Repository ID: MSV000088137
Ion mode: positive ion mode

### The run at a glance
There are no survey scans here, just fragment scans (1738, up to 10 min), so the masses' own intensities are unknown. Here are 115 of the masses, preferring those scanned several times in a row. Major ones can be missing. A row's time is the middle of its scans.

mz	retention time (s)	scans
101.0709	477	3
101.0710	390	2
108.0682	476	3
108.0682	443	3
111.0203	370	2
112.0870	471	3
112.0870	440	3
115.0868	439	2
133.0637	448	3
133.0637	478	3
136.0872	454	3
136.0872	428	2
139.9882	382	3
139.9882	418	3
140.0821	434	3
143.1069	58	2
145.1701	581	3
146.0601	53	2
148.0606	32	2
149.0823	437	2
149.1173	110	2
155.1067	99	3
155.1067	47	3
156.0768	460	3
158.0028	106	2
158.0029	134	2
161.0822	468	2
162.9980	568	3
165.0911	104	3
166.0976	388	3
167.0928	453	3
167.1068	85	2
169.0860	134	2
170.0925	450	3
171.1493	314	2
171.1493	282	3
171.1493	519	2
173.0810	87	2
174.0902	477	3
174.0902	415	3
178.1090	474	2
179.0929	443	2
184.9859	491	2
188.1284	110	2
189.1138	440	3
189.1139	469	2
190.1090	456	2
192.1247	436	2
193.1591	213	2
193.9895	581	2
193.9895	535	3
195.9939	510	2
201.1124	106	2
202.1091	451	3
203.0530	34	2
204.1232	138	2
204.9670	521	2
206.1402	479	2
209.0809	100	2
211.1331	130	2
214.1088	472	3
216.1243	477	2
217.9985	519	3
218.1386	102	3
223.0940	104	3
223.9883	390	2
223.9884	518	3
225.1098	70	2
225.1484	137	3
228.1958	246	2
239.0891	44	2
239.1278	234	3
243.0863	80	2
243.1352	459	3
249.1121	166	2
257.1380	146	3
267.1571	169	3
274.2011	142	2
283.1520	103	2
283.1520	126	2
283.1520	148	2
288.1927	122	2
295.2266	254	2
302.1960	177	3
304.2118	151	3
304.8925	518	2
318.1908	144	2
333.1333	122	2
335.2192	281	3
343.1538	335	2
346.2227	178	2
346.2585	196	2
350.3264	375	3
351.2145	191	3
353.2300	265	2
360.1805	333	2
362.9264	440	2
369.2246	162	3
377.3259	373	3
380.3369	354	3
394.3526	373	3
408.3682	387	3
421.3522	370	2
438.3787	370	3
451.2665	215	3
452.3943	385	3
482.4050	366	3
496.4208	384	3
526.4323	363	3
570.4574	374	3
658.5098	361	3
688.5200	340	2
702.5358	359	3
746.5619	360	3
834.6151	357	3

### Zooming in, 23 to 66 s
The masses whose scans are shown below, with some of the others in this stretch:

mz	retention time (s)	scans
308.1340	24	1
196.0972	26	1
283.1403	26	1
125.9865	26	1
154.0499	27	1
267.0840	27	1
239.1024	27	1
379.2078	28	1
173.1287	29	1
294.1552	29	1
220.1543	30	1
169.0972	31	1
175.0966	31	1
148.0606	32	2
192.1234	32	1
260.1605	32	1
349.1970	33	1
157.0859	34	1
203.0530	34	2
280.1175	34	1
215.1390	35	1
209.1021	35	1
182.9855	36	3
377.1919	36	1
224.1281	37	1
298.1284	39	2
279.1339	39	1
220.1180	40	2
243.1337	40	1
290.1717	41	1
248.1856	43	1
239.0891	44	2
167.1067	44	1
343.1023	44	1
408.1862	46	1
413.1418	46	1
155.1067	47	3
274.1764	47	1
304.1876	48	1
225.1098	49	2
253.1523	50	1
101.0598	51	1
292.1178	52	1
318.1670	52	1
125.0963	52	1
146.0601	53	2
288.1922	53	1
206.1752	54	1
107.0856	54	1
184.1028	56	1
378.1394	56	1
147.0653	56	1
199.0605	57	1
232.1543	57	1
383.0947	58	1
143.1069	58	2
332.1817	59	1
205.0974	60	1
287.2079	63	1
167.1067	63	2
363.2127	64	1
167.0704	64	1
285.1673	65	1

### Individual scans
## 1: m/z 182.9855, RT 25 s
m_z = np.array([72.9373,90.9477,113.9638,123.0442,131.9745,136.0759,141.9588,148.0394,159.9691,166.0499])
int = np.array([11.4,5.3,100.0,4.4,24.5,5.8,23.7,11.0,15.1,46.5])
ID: Likely inorganic or metal-containing ion.

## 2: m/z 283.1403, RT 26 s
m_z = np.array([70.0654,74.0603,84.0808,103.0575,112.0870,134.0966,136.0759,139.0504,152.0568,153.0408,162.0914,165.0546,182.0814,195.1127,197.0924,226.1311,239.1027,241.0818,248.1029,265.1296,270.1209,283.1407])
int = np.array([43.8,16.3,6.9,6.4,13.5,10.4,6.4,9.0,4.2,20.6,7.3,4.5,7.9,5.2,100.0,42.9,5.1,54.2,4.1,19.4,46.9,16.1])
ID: C12H19N4O4+; most likely C12H18N4O4 as [M+H]+. No structure assigned. A better scan would help confirm this.
Peaks:
70.0654 C4H8N+
74.0603 C3H8NO+
84.0808 C5H10N+
112.0870 C5H10N3+
134.0966 C9H12N+
136.0759 C8H10NO+
139.0504 C6H7N2O2+
153.0408 C5H5N4O2+
162.0914 C10H12NO+
165.0546 C9H9O3+
182.0814 C9H12NO3+
195.1127 C10H15N2O2+
197.0924 C9H13N2O3+
226.1311 C11H18N2O3+•
239.1027 C11H15N2O4+
248.1029 C12H14N3O3+
265.1296 C12H17N4O3+
283.1407 precursor
Ranked candidates for C12H18N4O4 [M+H]+:
12% N=C(N)NCCCC(C(=O)O)n1c(C=O)ccc1CO (in silico)
8% NC(N)=NCCCC(N=Cc1ccc(CO)o1)C(=O)O
80% other

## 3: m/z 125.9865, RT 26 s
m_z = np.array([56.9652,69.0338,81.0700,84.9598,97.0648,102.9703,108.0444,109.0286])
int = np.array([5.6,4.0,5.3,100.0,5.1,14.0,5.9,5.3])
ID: Likely calcium adduct ion: CaC3H4NO2+.

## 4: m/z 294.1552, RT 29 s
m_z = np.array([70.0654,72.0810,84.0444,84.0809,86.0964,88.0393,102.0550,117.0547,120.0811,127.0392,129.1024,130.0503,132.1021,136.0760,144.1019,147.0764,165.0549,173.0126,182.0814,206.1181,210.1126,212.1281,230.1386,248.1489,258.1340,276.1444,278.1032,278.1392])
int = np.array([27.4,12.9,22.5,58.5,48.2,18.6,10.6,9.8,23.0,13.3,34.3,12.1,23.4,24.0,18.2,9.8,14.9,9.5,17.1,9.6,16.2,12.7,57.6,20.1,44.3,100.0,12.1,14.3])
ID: C12H24NO7+; most likely C12H23NO7 as [M+H]+. No structure assigned.
Peaks:
70.0654 C4H8N+
72.0810 C4H10N+
84.0444 C4H6NO+
84.0809 C5H10N+
86.0964 C5H12N+
88.0393 C3H6NO2+
102.0550 C4H8NO2+
117.0547 C5H9O3+
120.0811 C8H10N+
127.0392 C6H7O3+
130.0503 C5H8NO3+
132.1021 C6H14NO2+
136.0760 C8H10NO+
144.1019 C7H14NO2+
165.0549 C9H9O3+
182.0814 C9H12NO3+
210.1126 C11H16NO3+
212.1281 C11H18NO3+
230.1386 C11H20NO4+
248.1489 C11H22NO5+
258.1340 C12H20NO5+
276.1444 C12H22NO6+
Ranked candidates for C12H23NO7 [M+H]+:
7% CC(C)CC(NC(C=O)C(O)C(O)C(O)CO)C(=O)O
6% CC(C)CC(NCC(=O)C(O)C(O)C(O)CO)C(=O)O
87% other

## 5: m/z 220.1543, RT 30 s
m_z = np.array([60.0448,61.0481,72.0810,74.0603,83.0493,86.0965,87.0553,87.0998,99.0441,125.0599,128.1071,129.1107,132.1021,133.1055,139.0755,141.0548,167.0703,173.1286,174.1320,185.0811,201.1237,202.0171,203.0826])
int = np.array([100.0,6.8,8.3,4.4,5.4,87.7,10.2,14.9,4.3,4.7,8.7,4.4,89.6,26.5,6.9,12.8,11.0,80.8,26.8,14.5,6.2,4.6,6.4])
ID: C10H22NO4+; most likely C10H21NO4 as [M+H]+. No structure assigned.
Peaks:
60.0448 C2H6NO+
72.0810 C4H10N+
74.0603 C3H8NO+
83.0493 C5H7O+
86.0965 C5H12N+
99.0441 C5H7O2+
125.0599 C7H9O2+
128.1071 C7H14NO+
132.1021 C6H14NO2+
139.0755 C8H11O2+

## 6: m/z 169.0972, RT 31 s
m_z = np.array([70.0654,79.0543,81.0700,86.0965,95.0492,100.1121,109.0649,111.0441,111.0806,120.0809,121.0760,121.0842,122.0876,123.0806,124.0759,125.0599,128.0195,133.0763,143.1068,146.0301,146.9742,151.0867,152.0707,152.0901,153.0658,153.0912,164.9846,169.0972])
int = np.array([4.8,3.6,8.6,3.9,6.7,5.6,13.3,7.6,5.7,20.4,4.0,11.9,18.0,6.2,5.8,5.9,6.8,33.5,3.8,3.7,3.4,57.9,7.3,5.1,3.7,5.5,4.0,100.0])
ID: C8H13N2O2+; most likely C8H12N2O2 as [M+H]+. No structure assigned.
Peaks:
70.0654 C4H8N+
79.0543 C6H7+
81.0700 C6H9+
86.0965 C5H12N+
95.0492 C6H7O+
109.0649 C7H9O+
111.0441 C6H7O2+
111.0806 C7H11O+
121.0760 C7H9N2+
124.0759 C7H10NO+
125.0599 C7H9O2+
133.0763 C8H9N2+
151.0867 C8H11N2O+
152.0707 C8H10NO2+
153.0658 C7H9N2O2+
169.0972 precursor
Ranked candidates for C8H12N2O2 [M+H]+:
30% 2-[5-(2-hydroxyethyl)pyrazin-2-yl]ethanol, OCCc1cnc(CCO)cn1
11% 2-[3-(2-hydroxyethyl)pyrazin-2-yl]ethanol, OCCc1nccnc1CCO
59% other

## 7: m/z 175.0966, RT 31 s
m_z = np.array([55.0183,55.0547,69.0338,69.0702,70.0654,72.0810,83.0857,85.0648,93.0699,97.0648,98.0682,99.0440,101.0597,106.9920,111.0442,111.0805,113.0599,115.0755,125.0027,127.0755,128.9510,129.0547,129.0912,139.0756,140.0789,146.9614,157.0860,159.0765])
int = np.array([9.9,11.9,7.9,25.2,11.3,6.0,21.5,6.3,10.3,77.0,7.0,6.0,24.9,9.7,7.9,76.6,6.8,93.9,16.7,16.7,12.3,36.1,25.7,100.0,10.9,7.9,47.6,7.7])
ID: Formula C8H14O4 ([M+H]+), rings plus double bonds: 2. No structure assigned.
Peaks:
55.0183 C3H3O+
55.0547 C4H7+
69.0338 C4H5O+
69.0702 C5H9+
83.0857 C6H11+
85.0648 C5H9O+
93.0699 C7H9+
97.0648 C6H9O+
99.0440 C5H7O2+
101.0597 C5H9O2+
111.0442 C6H7O2+
111.0805 C7H11O+
113.0599 C6H9O2+
115.0755 C6H11O2+
127.0755 C7H11O2+
129.0547 C6H9O3+
129.0912 C7H13O2+
139.0756 C8H11O2+
157.0860 C8H13O3+

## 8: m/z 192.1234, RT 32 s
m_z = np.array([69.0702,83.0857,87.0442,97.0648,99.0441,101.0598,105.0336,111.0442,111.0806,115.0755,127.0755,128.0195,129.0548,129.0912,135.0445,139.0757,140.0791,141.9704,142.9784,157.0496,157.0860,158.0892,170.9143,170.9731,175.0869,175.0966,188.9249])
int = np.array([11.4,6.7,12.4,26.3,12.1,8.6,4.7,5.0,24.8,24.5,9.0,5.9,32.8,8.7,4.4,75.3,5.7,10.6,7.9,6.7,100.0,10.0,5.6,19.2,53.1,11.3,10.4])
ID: Comes out with scan 7, and together they fit one molecule, C8H14O4, as [M+H]+ there and [M+NH4]+ here. That would make the ion C8H18NO4+.
Peaks:
69.0702 C5H9+
83.0857 C6H11+
87.0442 C4H7O2+
97.0648 C6H9O+
99.0441 C5H7O2+
101.0598 C5H9O2+
105.0336 C7H5O+
111.0442 C6H7O2+
111.0806 C7H11O+
115.0755 C6H11O2+
127.0755 C7H11O2+
129.0548 C6H9O3+
129.0912 C7H13O2+
139.0757 C8H11O2+
157.0860 C8H13O3+
175.0966 C8H15O4+

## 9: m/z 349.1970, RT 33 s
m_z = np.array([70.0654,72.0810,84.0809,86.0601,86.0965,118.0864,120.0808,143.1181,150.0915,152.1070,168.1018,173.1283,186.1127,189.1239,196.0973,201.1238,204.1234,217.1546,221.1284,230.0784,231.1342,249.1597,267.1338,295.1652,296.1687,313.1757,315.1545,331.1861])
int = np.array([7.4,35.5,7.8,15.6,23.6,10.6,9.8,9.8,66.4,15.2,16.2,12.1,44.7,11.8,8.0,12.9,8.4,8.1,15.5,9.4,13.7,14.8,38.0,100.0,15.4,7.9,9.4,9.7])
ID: C15H29N2O7+; most likely C15H28N2O7 as [M+H]+. No structure assigned. Likely class: Carboxylic acids and derivatives.
Peaks:
70.0654 C4H8N+
72.0810 C4H10N+
84.0809 C5H10N+
86.0601 C4H8NO+
86.0965 C5H12N+
118.0864 C5H12NO2+
120.0808 C8H10N+
143.1181 C7H15N2O+
150.0915 C9H12NO+
152.1070 C9H14NO+
168.1018 C9H14NO2+
173.1283 C8H17N2O2+
186.1127 C9H16NO3+
189.1239 C8H17N2O3+
201.1238 C9H17N2O3+
204.1234 C9H18NO4+
217.1546 C10H21N2O3+
221.1284 C12H17N2O2+
231.1342 C10H19N2O4+
249.1597 C14H21N2O2+
267.1338 C13H19N2O4+
295.1652 C15H23N2O4+
313.1757 C15H25N2O5+
315.1545 C14H23N2O6+
331.1861 C15H27N2O6+

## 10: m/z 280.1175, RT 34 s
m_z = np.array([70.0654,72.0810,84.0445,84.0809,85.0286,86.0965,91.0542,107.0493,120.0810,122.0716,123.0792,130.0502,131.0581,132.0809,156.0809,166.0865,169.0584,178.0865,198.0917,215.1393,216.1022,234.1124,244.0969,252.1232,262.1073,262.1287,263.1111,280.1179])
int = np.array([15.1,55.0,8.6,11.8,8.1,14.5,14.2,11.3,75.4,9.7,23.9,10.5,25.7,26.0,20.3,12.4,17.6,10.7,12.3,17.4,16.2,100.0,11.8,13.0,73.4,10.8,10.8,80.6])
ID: The ion is C14H18NO5+. Likely class: Carboxylic acids and derivatives.
Peaks:
70.0654 C4H8N+
72.0810 C4H10N+
84.0445 C4H6NO+
84.0809 C5H10N+
85.0286 C4H5O2+
86.0965 C5H12N+
91.0542 C7H7+
107.0493 C7H7O+
120.0810 C8H10N+
130.0502 C5H8NO3+
132.0809 C9H10N+
156.0809 C11H10N+
166.0865 C9H12NO2+
178.0865 C10H12NO2+
198.0917 C13H12NO+
216.1022 C13H14NO2+
234.1124 C13H16NO3+
244.0969 C14H14NO3+
252.1232 C13H18NO4+
262.1073 C14H16NO4+
280.1179 precursor

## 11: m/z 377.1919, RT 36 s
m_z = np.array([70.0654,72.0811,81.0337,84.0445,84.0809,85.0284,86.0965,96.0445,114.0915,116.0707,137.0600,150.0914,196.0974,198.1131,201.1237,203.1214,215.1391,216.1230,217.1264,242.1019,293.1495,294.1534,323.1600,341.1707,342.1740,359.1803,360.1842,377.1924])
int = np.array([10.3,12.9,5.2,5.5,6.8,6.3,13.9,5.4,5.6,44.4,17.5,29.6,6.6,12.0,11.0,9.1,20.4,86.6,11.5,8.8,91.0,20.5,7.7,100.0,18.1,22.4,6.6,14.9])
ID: C16H29N2O8+; most likely C16H28N2O8 as [M+H]+. No structure assigned.
Peaks:
70.0654 C4H8N+
72.0811 C4H10N+
81.0337 C5H5O+
84.0445 C4H6NO+
84.0809 C5H10N+
85.0284 C4H5O2+
86.0965 C5H12N+
96.0445 C5H6NO+
114.0915 C6H12NO+
116.0707 C5H10NO2+
137.0600 C8H9O2+
150.0914 C9H12NO+
196.0974 C10H14NO3+
198.1131 C10H16NO3+
201.1237 C9H17N2O3+
215.1391 C10H19N2O3+
216.1230 C10H18NO4+
242.1019 C11H16NO5+
293.1495 C15H21N2O4+
323.1600 C16H23N2O5+
341.1707 C16H25N2O6+
377.1924 precursor

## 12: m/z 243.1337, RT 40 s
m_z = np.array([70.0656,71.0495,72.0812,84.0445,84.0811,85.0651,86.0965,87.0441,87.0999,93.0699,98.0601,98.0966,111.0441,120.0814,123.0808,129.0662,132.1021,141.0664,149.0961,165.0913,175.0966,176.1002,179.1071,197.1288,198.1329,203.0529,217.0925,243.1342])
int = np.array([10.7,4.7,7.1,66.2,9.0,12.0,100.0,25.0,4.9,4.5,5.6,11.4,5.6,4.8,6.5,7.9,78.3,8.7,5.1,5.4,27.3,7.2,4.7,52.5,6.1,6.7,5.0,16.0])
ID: The ion is C11H19N2O4+.
Peaks:
70.0656 C4H8N+
71.0495 C4H7O+
72.0812 C4H10N+
84.0445 C4H6NO+
84.0811 C5H10N+
85.0651 C5H9O+
86.0965 C5H12N+
87.0441 C4H7O2+
93.0699 C7H9+
98.0601 C5H8NO+
98.0966 C6H12N+
111.0441 C6H7O2+
120.0814 C8H10N+
123.0808 C8H11O+
129.0662 C5H9N2O2+
132.1021 C6H14NO2+
141.0664 C6H9N2O2+
149.0961 C10H13O+
165.0913 C10H13O2+
175.0966 C8H15O4+
197.1288 C10H17N2O2+
243.1342 precursor

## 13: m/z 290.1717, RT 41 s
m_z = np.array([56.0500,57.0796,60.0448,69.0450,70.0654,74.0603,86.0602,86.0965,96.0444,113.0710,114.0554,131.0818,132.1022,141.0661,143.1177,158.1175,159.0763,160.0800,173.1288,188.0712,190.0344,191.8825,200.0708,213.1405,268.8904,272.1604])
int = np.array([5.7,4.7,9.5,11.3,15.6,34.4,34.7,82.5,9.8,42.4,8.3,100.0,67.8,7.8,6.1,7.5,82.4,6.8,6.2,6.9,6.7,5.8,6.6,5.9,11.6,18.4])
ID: C12H24N3O5+; most likely C12H23N3O5 as [M+H]+. No structure assigned. Likely class: Carboxylic acids and derivatives.
Peaks:
56.0500 C3H6N+
60.0448 C2H6NO+
69.0450 C3H5N2+
70.0654 C4H8N+
74.0603 C3H8NO+
86.0602 C4H8NO+
86.0965 C5H12N+
96.0444 C5H6NO+
113.0710 C5H9N2O+
114.0554 C5H8NO2+
131.0818 C5H11N2O2+
132.1022 C6H14NO2+
141.0661 C6H9N2O2+
143.1177 C7H15N2O+
158.1175 C8H16NO2+
159.0763 C6H11N2O3+
173.1288 C8H17N2O2+
272.1604 C12H22N3O4+
Ranked candidates for C12H23N3O5 [M+H]+:
15% Gly-Thr-Leu, CC(C)CC(NC(=O)C(NC(=O)CN)C(C)O)C(=O)O
3% Gly-Thr-Ile, CCC(C)C(NC(=O)C(NC(=O)CN)C(C)O)C(=O)O
82% other

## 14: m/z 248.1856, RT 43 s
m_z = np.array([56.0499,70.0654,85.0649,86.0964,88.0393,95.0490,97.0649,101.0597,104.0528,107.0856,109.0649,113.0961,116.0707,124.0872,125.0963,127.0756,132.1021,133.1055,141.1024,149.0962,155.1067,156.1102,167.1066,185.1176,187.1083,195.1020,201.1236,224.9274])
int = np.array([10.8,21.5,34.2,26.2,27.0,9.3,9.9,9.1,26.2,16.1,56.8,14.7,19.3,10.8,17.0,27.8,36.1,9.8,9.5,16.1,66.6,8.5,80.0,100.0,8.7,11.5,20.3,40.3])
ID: The ion is C12H26NO4+.
Peaks:
85.0649 C5H9O+
95.0490 C6H7O+
97.0649 C6H9O+
101.0597 C5H9O2+
107.0856 C8H11+
109.0649 C7H9O+
113.0961 C7H13O+
125.0963 C8H13O+
127.0756 C7H11O2+
149.0962 C10H13O+
155.1067 C9H15O2+
167.1066 C10H15O2+
185.1176 C10H17O3+

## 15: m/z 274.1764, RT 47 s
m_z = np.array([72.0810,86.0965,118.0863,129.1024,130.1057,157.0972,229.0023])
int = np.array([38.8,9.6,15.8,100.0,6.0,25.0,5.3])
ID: C12H24N3O4+; most likely C12H23N3O4 as [M+H]+. No structure assigned.
Peaks:
72.0810 C4H10N+
86.0965 C5H12N+
118.0863 C5H12NO2+
129.1024 C6H13N2O+
157.0972 C7H13N2O2+
Ranked candidates for C12H23N3O4 [M+H]+:
45% Gly-Val-Val, CC(C)C(NC(=O)C(NC(=O)CN)C(C)C)C(=O)O
5% Val-Gly-Val, CC(C)C(N)C(=O)NCC(=O)NC(C(=O)O)C(C)C
50% other

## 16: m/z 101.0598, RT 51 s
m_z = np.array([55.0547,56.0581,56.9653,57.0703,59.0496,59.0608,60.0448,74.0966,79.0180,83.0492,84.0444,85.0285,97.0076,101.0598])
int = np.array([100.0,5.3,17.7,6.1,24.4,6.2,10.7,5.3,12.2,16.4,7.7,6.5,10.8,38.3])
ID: C5H9O2+; most likely C5H8O2 as [M+H]+. No structure assigned.
Peaks:
55.0547 C4H7+
57.0703 C4H9+
59.0496 C3H7O+
83.0492 C5H7O+
85.0285 C4H5O2+
101.0598 precursor
Ranked candidates for C5H8O2 [M+H]+:
17% 5-valerolactone, O=C1CCCCO1
5% 4-pentenoic acid, C=CCCC(=O)O
5% Gamma-Valerolactone, CC1CCC(=O)O1
3% Glutaraldehyde, O=CCCCC=O
70% other

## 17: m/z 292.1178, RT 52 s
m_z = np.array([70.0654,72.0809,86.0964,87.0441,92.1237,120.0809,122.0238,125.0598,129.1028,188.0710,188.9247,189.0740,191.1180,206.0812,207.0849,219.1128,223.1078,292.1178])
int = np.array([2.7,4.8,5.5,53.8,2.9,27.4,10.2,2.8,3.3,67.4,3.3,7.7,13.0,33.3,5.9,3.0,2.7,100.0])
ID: Best ion formula, uncertain: C15H18NO5+.
Peaks:
70.0654 C4H8N+
72.0809 C4H10N+
86.0964 C5H12N+
87.0441 C4H7O2+
120.0809 C8H10N+
122.0238 C6H4NO2+
125.0598 C7H9O2+
188.0710 C11H10NO2+
206.0812 C11H12NO3+
292.1178 precursor

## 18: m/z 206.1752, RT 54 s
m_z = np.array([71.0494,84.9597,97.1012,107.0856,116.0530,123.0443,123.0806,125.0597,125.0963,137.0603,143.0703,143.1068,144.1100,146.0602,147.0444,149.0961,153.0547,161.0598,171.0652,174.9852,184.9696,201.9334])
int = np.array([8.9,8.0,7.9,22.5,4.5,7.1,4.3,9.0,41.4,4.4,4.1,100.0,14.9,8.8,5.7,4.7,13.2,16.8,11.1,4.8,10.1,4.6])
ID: C10H24NO3+; most likely C10H20O3 as [M+NH4]+. No structure assigned.
Peaks:
71.0494 C4H7O+
97.1012 C7H13+
107.0856 C8H11+
125.0963 C8H13O+
143.1068 C8H15O2+

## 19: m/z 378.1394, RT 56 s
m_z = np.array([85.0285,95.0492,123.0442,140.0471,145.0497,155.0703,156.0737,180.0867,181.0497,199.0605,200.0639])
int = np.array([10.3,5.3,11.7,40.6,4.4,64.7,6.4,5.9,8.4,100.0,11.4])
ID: Glucosyringic acid, COc1cc(C(=O)O)cc(OC)c1OC1OC(CO)C(O)C(O)C1O or a close isomer (C15H20O10, [M+NH4]+). Likely class: Tannins.
Peaks:
85.0285 C4H5O2+
95.0492 C6H7O+
123.0442 C7H7O2+
140.0471 C7H8O3+•
145.0497 C6H9O4+
155.0703 C8H11O3+
180.0867 C6H14NO5+
181.0497 C9H9O4+
199.0605 C9H11O5+
Ranked candidates for C15H20O10 [M+NH4]+:
40% Glucosyringic acid, COc1cc(C(=O)O)cc(OC)c1OC1OC(CO)C(O)C(O)C1O
12% Benzoic acid + 1O, 2MeO, O-Hex, COc1cc(C(=O)OC2OC(CO)C(O)C(O)C2O)cc(OC)c1O
48% other

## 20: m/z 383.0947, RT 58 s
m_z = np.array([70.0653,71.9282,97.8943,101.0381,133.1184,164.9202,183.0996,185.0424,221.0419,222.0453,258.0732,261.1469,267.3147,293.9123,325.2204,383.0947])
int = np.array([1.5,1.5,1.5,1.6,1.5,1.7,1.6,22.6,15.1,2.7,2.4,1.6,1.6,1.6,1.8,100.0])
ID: Comes out with scan 19, and together they fit one molecule, C15H20O10, as [M+NH4]+ there and [M+Na]+ here. The ion is then C15H20NaO10+.
Peaks:
101.0381 C8H5+
183.0996 C8H16NaO3+
185.0424 C6H10NaO5+
221.0419 C9H10NaO5+
258.0732 C11H14O7+•
383.0947 precursor

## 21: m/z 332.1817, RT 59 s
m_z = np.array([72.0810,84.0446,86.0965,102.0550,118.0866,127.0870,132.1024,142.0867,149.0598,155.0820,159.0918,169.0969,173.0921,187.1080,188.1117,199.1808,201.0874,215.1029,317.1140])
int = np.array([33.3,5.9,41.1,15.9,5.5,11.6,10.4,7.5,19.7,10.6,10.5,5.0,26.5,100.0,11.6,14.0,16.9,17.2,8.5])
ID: C14H26N3O6+; most likely C14H25N3O6 as [M+H]+. No structure assigned.
Peaks:
72.0810 C4H10N+
84.0446 C4H6NO+
86.0965 C5H12N+
102.0550 C4H8NO2+
118.0866 C5H12NO2+
127.0870 C6H11N2O+
132.1024 C6H14NO2+
142.0867 C7H12NO2+
149.0598 C9H9O2+
155.0820 C7H11N2O2+
159.0918 C10H11N2+
169.0969 C8H13N2O2+
173.0921 C7H13N2O3+
187.1080 C8H15N2O3+
199.1808 C11H23N2O+
201.0874 C8H13N2O4+
215.1029 C9H15N2O4+
Ranked candidates for C14H25N3O6 [M+H]+:
14% Asp-Val-Val, CC(C)C(NC(=O)C(NC(=O)C(N)CC(=O)O)C(C)C)C(=O)O
86% other

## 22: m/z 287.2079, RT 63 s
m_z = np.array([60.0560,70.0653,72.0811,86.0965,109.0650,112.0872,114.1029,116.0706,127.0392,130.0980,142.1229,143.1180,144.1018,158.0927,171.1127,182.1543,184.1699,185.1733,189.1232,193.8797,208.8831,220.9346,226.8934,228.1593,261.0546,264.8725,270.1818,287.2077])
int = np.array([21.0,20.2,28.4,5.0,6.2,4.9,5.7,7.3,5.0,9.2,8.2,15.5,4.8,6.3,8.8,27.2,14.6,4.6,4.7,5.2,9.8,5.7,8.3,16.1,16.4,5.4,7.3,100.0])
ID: Best ion formula, uncertain: C13H27N4O3+.
Peaks:
70.0653 C4H8N+
72.0811 C4H10N+
86.0965 C5H12N+
109.0650 C7H9O+
112.0872 C5H10N3+
114.1029 C5H12N3+
116.0706 C5H10NO2+
127.0392 C6H7O3+
130.0980 C5H12N3O+
142.1229 C8H16NO+
143.1180 C7H15N2O+
144.1018 C7H14NO2+
158.0927 C6H12N3O2+
171.1127 C8H15N2O2+
182.1543 C11H20NO+
184.1699 C11H22NO+
189.1232 C8H17N2O3+
228.1593 C12H22NO3+
270.1818 C13H24N3O3+
287.2077 precursor

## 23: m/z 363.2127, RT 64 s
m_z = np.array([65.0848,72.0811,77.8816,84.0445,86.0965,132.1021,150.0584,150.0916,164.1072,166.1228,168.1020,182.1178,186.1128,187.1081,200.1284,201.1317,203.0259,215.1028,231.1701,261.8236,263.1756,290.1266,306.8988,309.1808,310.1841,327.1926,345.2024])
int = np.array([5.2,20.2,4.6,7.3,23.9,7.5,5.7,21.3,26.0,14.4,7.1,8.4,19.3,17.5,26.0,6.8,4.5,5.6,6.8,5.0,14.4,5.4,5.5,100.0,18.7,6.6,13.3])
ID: C16H31N2O7+; most likely C16H30N2O7 as [M+H]+. No structure assigned.
Peaks:
72.0811 C4H10N+
84.0445 C4H6NO+
86.0965 C5H12N+
132.1021 C6H14NO2+
150.0916 C9H12NO+
164.1072 C10H14NO+
166.1228 C10H16NO+
168.1020 C9H14NO2+
182.1178 C10H16NO2+
186.1128 C9H16NO3+
187.1081 C8H15N2O3+
200.1284 C10H18NO3+
215.1028 C9H15N2O4+
231.1701 C11H23N2O3+
263.1756 C15H23N2O2+
309.1808 C16H25N2O4+
327.1926 C16H27N2O5+
345.2024 C16H29N2O6+

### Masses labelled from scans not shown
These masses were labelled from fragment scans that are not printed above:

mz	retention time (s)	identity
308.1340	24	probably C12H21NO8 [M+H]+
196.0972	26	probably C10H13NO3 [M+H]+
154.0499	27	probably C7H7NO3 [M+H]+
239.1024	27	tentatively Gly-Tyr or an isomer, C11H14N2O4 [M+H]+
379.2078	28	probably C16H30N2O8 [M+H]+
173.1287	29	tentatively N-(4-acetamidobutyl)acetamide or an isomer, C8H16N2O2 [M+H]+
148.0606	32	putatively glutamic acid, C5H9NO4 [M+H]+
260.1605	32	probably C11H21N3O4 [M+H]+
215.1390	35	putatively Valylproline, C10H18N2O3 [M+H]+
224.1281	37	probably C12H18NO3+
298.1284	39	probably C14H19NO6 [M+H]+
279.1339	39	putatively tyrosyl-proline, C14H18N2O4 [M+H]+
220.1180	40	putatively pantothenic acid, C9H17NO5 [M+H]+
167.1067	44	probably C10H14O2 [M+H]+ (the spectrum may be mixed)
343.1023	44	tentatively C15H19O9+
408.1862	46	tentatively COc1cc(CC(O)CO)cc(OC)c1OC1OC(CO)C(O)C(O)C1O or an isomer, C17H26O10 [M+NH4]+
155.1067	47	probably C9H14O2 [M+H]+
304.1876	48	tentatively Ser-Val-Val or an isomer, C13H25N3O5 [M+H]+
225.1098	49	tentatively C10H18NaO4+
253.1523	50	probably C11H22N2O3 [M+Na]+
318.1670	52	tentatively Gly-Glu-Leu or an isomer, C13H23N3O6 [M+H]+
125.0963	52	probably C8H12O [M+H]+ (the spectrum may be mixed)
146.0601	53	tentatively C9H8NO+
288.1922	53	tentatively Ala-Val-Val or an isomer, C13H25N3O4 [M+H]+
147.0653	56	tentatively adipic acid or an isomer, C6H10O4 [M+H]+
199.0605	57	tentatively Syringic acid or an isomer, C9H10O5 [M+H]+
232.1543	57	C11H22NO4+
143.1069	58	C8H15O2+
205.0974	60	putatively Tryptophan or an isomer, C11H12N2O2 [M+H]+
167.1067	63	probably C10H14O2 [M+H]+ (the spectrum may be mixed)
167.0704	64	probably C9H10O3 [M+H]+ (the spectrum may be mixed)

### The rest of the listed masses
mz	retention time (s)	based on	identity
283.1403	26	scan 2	probably C12H18N4O4 [M+H]+
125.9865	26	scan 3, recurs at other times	probably a calcium adduct ion (perhaps background, or a peak's tail)
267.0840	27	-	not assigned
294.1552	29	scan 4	probably C12H23NO7 [M+H]+
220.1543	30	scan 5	probably C10H21NO4 [M+H]+
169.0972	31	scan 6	probably C8H12N2O2 [M+H]+
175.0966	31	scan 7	probably C8H14O4 [M+H]+
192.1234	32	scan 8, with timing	probably [M+NH4]+ of the molecule that gives 175.0966 (C8H14O4)
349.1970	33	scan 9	probably C15H28N2O7 [M+H]+
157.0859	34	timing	probably [M+H-H2O]+ of the molecule that gives 175.0966 (C8H14O4)
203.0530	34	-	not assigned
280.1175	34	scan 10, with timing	probably [M+H-H2O]+ of the molecule that gives 298.1284 (C14H19NO6)
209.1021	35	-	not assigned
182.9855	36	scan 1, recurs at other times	probably an inorganic or metal-containing ion (perhaps background, or a peak's tail)
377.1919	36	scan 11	probably C16H28N2O8 [M+H]+
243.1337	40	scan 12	C11H19N2O4+
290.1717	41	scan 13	probably C12H23N3O5 [M+H]+
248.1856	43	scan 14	C12H26NO4+
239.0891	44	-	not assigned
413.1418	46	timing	probably [M+Na]+ of the molecule that gives 408.1862 (tentatively COc1cc(CC(O)CO)cc(OC)c1OC1OC(CO)C(O)C(O)C1O or an isomer)
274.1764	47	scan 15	probably C12H23N3O4 [M+H]+
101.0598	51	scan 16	probably C5H8O2 [M+H]+
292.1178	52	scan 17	tentatively C15H18NO5+
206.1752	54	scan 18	probably C10H20O3 [M+NH4]+
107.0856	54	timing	probably [M+H-H2O]+ of the molecule that gives 125.0963 (C8H12O)
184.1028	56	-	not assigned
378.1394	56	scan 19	Glucosyringic acid or an isomer, C15H20O10 [M+NH4]+
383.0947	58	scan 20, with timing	probably [M+Na]+ of the molecule that gives 378.1394 (Glucosyringic acid or an isomer)
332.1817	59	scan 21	probably C14H25N3O6 [M+H]+
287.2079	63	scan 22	tentatively C13H27N4O3+
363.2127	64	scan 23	probably C16H30N2O7 [M+H]+
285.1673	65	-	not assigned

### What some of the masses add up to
- At 31 s, 3 masses probably come from one molecule, C8H14O4: 175.0966 [M+H]+, 192.1234 [M+NH4]+ and 157.0859 [M+H-H2O]+.
- At 39 s, 2 masses probably come from one molecule, C14H19NO6: 298.1284 [M+H]+ and 280.1175 [M+H-H2O]+.
- At 46 s, 2 masses probably come from one molecule, tentatively COc1cc(CC(O)CO)cc(OC)c1OC1OC(CO)C(O)C(O)C1O or an isomer (C17H26O10): 408.1862 [M+NH4]+ and 413.1418 [M+Na]+.
- At 52 s, 2 masses probably come from one molecule, C8H12O: 125.0963 [M+H]+ and 107.0856 [M+H-H2O]+.
- At 56 s, 2 masses probably come from one molecule, Glucosyringic acid or an isomer (C15H20O10): 378.1394 [M+NH4]+ and 383.0947 [M+Na]+.